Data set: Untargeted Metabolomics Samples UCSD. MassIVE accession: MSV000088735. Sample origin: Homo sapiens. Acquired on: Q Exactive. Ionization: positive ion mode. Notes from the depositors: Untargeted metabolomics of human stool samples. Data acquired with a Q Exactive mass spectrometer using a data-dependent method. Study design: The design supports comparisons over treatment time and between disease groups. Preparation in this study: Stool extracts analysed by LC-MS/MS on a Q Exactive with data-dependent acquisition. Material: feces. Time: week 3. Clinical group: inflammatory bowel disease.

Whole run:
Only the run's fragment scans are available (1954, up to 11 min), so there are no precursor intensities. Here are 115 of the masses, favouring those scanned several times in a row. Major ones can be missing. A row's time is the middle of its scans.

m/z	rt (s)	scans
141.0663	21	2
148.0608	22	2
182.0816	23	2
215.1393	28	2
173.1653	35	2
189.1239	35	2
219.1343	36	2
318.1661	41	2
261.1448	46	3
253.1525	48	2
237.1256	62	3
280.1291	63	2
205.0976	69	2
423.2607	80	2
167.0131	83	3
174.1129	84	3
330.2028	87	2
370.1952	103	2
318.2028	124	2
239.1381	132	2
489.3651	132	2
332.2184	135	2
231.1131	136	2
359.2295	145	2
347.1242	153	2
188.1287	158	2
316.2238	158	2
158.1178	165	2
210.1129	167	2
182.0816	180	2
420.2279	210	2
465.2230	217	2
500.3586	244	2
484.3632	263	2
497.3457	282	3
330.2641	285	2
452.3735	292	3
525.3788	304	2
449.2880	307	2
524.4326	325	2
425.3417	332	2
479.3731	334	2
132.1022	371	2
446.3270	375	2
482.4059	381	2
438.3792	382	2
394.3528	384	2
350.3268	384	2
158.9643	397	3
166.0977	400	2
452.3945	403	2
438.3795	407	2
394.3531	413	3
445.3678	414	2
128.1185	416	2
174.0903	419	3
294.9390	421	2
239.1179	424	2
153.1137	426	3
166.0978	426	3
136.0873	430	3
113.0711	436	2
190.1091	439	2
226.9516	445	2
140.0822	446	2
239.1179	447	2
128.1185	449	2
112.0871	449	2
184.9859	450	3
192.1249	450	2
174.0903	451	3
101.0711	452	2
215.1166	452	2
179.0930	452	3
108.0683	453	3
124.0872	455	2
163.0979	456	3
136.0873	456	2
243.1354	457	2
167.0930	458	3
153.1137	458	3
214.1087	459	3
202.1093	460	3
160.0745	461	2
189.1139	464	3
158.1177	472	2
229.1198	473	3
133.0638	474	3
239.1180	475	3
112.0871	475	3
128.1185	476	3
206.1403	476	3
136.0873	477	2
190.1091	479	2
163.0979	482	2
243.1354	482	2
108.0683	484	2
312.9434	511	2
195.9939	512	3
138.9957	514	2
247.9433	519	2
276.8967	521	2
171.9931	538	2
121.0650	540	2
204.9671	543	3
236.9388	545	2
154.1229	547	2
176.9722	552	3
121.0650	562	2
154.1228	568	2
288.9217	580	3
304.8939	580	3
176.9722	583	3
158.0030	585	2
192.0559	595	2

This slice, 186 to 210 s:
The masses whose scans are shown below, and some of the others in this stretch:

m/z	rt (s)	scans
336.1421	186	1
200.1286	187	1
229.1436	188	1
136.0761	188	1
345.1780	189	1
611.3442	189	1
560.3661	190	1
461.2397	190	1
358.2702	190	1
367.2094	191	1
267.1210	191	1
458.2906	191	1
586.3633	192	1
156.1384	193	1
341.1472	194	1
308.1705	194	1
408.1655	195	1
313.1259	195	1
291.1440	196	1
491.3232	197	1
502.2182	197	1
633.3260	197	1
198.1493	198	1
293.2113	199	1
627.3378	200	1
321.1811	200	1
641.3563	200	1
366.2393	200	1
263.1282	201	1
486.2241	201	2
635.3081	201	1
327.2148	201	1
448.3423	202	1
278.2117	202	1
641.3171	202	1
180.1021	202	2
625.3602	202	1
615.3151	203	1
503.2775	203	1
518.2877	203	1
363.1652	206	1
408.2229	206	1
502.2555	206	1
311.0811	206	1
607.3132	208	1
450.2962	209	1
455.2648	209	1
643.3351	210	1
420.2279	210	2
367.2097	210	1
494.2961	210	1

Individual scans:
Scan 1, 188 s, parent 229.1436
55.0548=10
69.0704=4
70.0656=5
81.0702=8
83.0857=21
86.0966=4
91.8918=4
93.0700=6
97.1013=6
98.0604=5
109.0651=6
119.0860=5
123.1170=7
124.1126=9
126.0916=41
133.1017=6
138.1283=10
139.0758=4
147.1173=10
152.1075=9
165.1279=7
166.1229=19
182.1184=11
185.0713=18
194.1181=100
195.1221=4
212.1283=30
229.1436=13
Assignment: Neutral losses: C6H10O4 to 83.0857. The ion is C12H21O4+. This scan alone may not settle the call. Some main peaks are unassigned, so the spectrum may be mixed.

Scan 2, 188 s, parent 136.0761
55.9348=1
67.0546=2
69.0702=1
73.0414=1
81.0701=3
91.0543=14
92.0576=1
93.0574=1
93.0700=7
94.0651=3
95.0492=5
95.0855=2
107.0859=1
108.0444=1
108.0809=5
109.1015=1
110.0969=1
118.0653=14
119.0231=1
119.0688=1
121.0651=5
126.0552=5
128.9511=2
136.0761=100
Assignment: The ion is C8H10NO+.

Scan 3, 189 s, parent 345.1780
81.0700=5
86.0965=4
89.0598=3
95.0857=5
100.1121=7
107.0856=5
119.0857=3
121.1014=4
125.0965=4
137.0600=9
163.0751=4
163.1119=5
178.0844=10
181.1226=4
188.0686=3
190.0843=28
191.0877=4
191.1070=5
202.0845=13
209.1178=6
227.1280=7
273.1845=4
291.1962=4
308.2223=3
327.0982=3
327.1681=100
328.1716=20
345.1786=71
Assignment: Neutral losses: H2O to 327.1681. Small ions: 163.1119 C11H15O+, 137.0600 C8H9O2+, 107.0856 C8H11+, 100.1121 C6H14N+. Candidate ion formulas, none certain: C14H25N4O6+ 0.32. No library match.

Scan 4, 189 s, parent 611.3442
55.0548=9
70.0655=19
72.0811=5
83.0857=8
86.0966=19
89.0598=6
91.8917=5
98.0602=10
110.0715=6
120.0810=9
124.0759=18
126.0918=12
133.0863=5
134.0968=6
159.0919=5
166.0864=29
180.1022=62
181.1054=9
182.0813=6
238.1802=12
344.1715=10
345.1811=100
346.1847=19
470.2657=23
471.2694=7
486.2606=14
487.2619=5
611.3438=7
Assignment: C33H47N4O7+; most likely C33H46N4O7 as [M+H]+. No structure assigned. Likely class: Tetrapyrroles and derivatives.
Ranked candidates for C33H46N4O7 [M+H]+:
  CCC1C(C=C2NC(Cc3[nH]c(CC4NC(=O)C(C(C)O)=C4C)c(C)c3CCC(=O)O)=C(CCC(=O)O)C2C)NC(=O)C1C 0.09
  CCC1C(CC2=NC(Cc3[nH]c(CC4NC(=O)C(CCO)=C4C)c(C)c3CCC(=O)O)C(CCC(=O)O)=C2C)NC(=O)C1C (in silico) 0.07
  CCC1=C(C)C(Cc2[nH]c(Cc3[nH]c(CC4NC(=O)C(C)C4CCO)c(C)c3CCC(=O)O)c(CCC(=O)O)c2C)NC1=O (in silico) 0.04
  other 0.80

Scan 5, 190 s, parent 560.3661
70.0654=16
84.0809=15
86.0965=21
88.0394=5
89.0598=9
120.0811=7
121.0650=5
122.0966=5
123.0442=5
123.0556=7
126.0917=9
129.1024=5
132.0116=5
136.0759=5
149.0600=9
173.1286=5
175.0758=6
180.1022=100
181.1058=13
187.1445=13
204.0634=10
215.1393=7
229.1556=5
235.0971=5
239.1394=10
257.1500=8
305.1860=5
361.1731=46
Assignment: Small ions: 126.0917 C7H12NO+, 89.0598 C4H9O2+, 86.0965 C5H12N+, 84.0809 C5H10N+, 70.0654 C4H8N+. Commonly read as 86.0965 (leucine or isoleucine immonium), 84.0809 (lysine or pipecolate immonium), 70.0654 (proline immonium), though other structures fit. Candidate ion formulas, none certain: C26H50N5O8+ 0.09. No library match.

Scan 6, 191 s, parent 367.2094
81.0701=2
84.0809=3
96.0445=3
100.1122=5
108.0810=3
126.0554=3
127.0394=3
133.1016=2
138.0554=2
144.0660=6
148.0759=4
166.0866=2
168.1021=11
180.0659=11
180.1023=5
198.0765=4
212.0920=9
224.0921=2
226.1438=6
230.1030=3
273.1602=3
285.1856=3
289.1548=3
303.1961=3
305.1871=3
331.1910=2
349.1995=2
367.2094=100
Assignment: Neutral losses: H2O to 349.1995. Small ions: 144.0660 C6H10NO3+, 127.0394 C6H7O3+, 126.0554 C6H8NO2+, 100.1122 C6H14N+, 96.0445 C5H6NO+. Formula: undetermined. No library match.

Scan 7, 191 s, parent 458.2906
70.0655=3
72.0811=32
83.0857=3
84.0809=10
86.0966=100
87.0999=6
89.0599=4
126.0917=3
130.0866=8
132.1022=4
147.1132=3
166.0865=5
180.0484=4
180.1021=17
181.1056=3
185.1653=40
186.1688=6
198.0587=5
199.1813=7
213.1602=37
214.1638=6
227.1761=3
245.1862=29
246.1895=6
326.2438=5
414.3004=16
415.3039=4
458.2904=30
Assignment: Neutral losses: CO2 to 414.3004. Best ion formula, uncertain: C27H40NO5+. This scan alone may not settle the call.

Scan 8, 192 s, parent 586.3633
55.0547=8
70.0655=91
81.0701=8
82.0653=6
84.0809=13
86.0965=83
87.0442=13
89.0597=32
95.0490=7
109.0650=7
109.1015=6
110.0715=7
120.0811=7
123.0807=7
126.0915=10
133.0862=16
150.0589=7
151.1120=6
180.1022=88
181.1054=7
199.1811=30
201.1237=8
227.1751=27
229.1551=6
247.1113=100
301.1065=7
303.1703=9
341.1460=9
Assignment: Best ion formula, uncertain: C28H52N5O6S+.

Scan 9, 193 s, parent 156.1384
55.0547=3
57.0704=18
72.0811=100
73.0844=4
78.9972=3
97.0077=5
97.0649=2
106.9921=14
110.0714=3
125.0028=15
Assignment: C9H18NO+; most likely C9H17NO as [M+H]+. No structure assigned.

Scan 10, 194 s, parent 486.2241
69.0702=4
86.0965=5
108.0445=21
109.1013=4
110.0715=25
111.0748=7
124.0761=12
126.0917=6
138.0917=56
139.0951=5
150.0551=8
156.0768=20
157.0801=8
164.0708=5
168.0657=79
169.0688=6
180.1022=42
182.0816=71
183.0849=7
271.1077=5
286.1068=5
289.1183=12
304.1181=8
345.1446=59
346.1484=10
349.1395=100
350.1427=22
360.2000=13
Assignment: Small ions: 168.0657 C8H10NO3+, 156.0768 C6H10N3O2+, 138.0917 C8H12NO+, 110.0715 C5H8N3+, 108.0445 C6H6NO+. Commonly read as 110.0715 (histidine immonium), though other structures fit. Candidate ion formulas, none certain: C25H32N3O7+ 0.53. If right, neutral C25H31N3O7, [M+H]+. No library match.

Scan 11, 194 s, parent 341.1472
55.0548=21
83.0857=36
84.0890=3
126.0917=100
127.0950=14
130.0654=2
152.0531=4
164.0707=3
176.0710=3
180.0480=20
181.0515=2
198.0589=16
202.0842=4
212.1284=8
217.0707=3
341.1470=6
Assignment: Best ion formula, uncertain: C17H22N2NaO4+. This scan alone may not settle the call.

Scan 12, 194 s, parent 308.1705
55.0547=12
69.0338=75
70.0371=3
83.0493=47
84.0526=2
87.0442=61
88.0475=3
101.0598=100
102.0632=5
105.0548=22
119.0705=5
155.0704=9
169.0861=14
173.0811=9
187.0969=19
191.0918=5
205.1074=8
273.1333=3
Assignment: C13H26NO7+; most likely C13H22O7 as [M+NH4]+. No structure assigned.
Ranked candidates for C13H22O7 [M+NH4]+:
  COC(=O)CC(C)OC(=O)CC(C)OC(=O)CC(C)O 0.12
  3-[3-(4-hydroxybutanoyloxy)pentanoyloxy]butanoic acid, CCC(CC(=O)OC(C)CC(=O)O)OC(=O)CCCO 0.04
  other 0.84

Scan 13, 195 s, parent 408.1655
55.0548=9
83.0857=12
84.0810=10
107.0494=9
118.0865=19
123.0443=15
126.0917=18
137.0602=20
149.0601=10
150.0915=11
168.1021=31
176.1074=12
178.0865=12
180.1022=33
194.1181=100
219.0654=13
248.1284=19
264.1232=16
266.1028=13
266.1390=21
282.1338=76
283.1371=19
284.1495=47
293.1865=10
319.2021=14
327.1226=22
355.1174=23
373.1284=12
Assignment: Neutral losses: H2O + NH3 to 373.1284. Best ion formula, uncertain: C20H26NO8+.

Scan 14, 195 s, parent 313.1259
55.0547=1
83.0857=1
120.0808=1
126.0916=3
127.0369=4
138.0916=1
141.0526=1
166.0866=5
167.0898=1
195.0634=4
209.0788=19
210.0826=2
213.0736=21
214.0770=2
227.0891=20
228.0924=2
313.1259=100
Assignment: Comes out with scan 12, and the two masses fit one molecule, C13H22O7, as [M+NH4]+ there and [M+Na]+ here. The ion is then C13H22NaO7+.
Ranked candidates for C13H22O7 [M+Na]+:
  COC(=O)CC(C)OC(=O)CC(C)OC(=O)CC(C)O 0.13
  other 0.87

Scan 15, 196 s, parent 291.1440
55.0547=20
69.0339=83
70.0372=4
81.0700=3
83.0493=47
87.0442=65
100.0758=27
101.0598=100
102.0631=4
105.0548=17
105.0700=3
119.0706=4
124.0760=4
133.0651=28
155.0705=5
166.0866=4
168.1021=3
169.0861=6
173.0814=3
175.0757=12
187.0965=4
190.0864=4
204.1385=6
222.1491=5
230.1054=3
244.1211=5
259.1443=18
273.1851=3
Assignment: Appears at about the same time as scan 12, and the two masses fit one molecule, C13H22O7, as [M+NH4]+ there and [M+H]+ here. That would make the ion C13H23O7+.

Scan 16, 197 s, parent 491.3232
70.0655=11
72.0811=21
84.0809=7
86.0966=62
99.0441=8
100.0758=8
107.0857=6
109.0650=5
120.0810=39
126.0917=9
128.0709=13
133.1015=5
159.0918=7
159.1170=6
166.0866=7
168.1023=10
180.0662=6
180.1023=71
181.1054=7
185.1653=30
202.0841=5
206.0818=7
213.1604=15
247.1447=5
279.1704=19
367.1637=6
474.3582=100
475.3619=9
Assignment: Small ions: 128.0709 C6H10NO2+, 120.0810 C8H10N+, 86.0966 C5H12N+, 72.0811 C4H10N+, 70.0655 C4H8N+. Commonly read as 120.0810 (phenylalanine immonium), 86.0966 (leucine or isoleucine immonium), though other structures fit. Formula: undetermined. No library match.

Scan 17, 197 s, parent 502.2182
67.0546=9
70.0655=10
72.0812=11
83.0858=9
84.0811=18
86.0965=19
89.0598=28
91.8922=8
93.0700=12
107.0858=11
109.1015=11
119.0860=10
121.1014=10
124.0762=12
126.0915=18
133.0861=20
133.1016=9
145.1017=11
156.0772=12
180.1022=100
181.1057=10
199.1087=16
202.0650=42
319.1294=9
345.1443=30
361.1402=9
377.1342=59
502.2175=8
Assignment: Small ions: 133.0861 C6H13O3+, 126.0915 C7H12NO+, 89.0598 C4H9O2+, 86.0965 C5H12N+, 84.0811 C5H10N+. Commonly read as 133.0861 (polyethylene glycol unit), 89.0598 (polyethylene glycol unit), 86.0965 (leucine or isoleucine immonium), though other structures fit. Candidate ion formulas, none certain: C25H32N3O8+ 0.22. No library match.

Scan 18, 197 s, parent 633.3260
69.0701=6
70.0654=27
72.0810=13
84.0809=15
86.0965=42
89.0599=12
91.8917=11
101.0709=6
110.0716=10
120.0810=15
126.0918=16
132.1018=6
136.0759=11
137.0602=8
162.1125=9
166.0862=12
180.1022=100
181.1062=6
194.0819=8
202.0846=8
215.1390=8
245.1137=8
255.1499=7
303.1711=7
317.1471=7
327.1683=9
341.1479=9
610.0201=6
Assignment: C33H46N4NaO7+; most likely C33H46N4O7 as [M+Na]+. No structure assigned. Likely class: Tetrapyrroles and derivatives. This ion alone may not settle the call.

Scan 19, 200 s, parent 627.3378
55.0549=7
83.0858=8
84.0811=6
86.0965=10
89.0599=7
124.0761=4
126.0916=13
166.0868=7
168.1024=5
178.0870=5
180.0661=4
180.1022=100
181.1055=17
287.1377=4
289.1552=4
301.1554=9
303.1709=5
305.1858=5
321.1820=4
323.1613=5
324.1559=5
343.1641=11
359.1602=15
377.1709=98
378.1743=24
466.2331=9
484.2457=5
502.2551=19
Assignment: C33H47N4O8+; most likely C33H46N4O8 as [M+H]+. No structure assigned. Likely class: Tetrapyrroles and derivatives.

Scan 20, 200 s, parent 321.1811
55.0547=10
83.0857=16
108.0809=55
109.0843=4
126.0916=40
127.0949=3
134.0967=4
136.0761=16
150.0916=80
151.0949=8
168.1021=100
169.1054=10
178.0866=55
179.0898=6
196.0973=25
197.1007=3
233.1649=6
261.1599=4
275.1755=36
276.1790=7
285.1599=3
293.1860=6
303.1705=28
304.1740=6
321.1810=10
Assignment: The ion is C17H25N2O4+.

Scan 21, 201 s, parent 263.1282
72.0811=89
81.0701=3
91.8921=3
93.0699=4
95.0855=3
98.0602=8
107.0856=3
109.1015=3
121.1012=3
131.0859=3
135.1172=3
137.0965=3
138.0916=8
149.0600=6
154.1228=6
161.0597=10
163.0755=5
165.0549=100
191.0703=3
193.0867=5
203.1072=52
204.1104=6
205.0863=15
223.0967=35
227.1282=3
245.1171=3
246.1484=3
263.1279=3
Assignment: The ion is C15H19O4+.

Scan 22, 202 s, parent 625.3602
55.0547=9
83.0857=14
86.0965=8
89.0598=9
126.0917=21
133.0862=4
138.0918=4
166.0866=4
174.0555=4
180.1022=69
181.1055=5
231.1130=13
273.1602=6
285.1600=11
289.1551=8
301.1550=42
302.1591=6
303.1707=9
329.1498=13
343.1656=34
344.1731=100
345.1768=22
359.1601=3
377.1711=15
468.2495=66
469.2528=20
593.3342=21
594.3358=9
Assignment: C34H49N4O7+; most likely C34H48N4O7 as [M+H]+. No structure assigned. Likely class: Tetrapyrroles and derivatives.

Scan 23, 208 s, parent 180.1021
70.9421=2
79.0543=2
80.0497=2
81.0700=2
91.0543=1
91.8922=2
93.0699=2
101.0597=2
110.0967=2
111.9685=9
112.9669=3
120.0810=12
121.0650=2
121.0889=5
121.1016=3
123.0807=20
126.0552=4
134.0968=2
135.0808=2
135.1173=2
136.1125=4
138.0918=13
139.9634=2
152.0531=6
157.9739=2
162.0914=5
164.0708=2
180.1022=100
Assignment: The ion is C10H14NO2+. May be an in-source fragment.

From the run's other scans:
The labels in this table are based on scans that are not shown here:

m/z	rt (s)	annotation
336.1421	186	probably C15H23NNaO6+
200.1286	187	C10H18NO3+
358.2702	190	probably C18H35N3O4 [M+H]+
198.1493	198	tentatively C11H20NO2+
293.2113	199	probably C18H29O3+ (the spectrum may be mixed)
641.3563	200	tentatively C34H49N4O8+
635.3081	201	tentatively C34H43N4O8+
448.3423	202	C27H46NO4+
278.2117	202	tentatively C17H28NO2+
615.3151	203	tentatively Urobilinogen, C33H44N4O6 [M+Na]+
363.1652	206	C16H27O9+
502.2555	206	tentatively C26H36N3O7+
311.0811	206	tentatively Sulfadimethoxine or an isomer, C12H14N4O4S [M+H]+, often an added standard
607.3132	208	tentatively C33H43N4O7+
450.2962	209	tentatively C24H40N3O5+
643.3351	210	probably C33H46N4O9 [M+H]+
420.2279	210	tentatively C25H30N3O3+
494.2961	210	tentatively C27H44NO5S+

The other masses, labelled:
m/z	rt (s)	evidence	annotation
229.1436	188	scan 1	probably C12H21O4+ (the spectrum may be mixed)
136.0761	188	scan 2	C8H10NO+
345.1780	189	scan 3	no label
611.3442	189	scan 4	probably C33H46N4O7 [M+H]+
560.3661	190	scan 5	no label
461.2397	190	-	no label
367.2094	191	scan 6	no label
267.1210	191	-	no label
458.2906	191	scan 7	tentatively C27H40NO5+
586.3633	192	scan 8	tentatively C28H52N5O6S+
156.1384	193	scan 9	probably C9H17NO [M+H]+
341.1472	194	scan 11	tentatively C17H22N2NaO4+
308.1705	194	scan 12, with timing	probably [M+NH4]+ of the molecule that gives 291.1440 (C13H22O7)
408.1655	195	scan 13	tentatively C20H26NO8+
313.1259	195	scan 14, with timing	probably [M+Na]+ of the molecule that gives 291.1440 (C13H22O7)
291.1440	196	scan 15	probably C13H22O7 [M+H]+
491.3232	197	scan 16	no label
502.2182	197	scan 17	no label
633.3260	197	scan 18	probably C33H46N4O7 [M+Na]+
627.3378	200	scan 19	probably C33H46N4O8 [M+H]+
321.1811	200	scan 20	C17H25N2O4+
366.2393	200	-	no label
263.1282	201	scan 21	C15H19O4+
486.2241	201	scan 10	no label
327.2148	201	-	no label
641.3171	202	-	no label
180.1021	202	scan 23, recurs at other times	C10H14NO2+ (perhaps background, or a peak's tail)
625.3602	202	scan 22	probably C34H48N4O7 [M+H]+
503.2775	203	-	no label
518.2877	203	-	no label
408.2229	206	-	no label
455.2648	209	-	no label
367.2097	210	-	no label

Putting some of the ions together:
- At 196 s, 3 masses probably come from one molecule, C13H22O7: 291.1440 [M+H]+, 313.1259 [M+Na]+ and 308.1705 [M+NH4]+.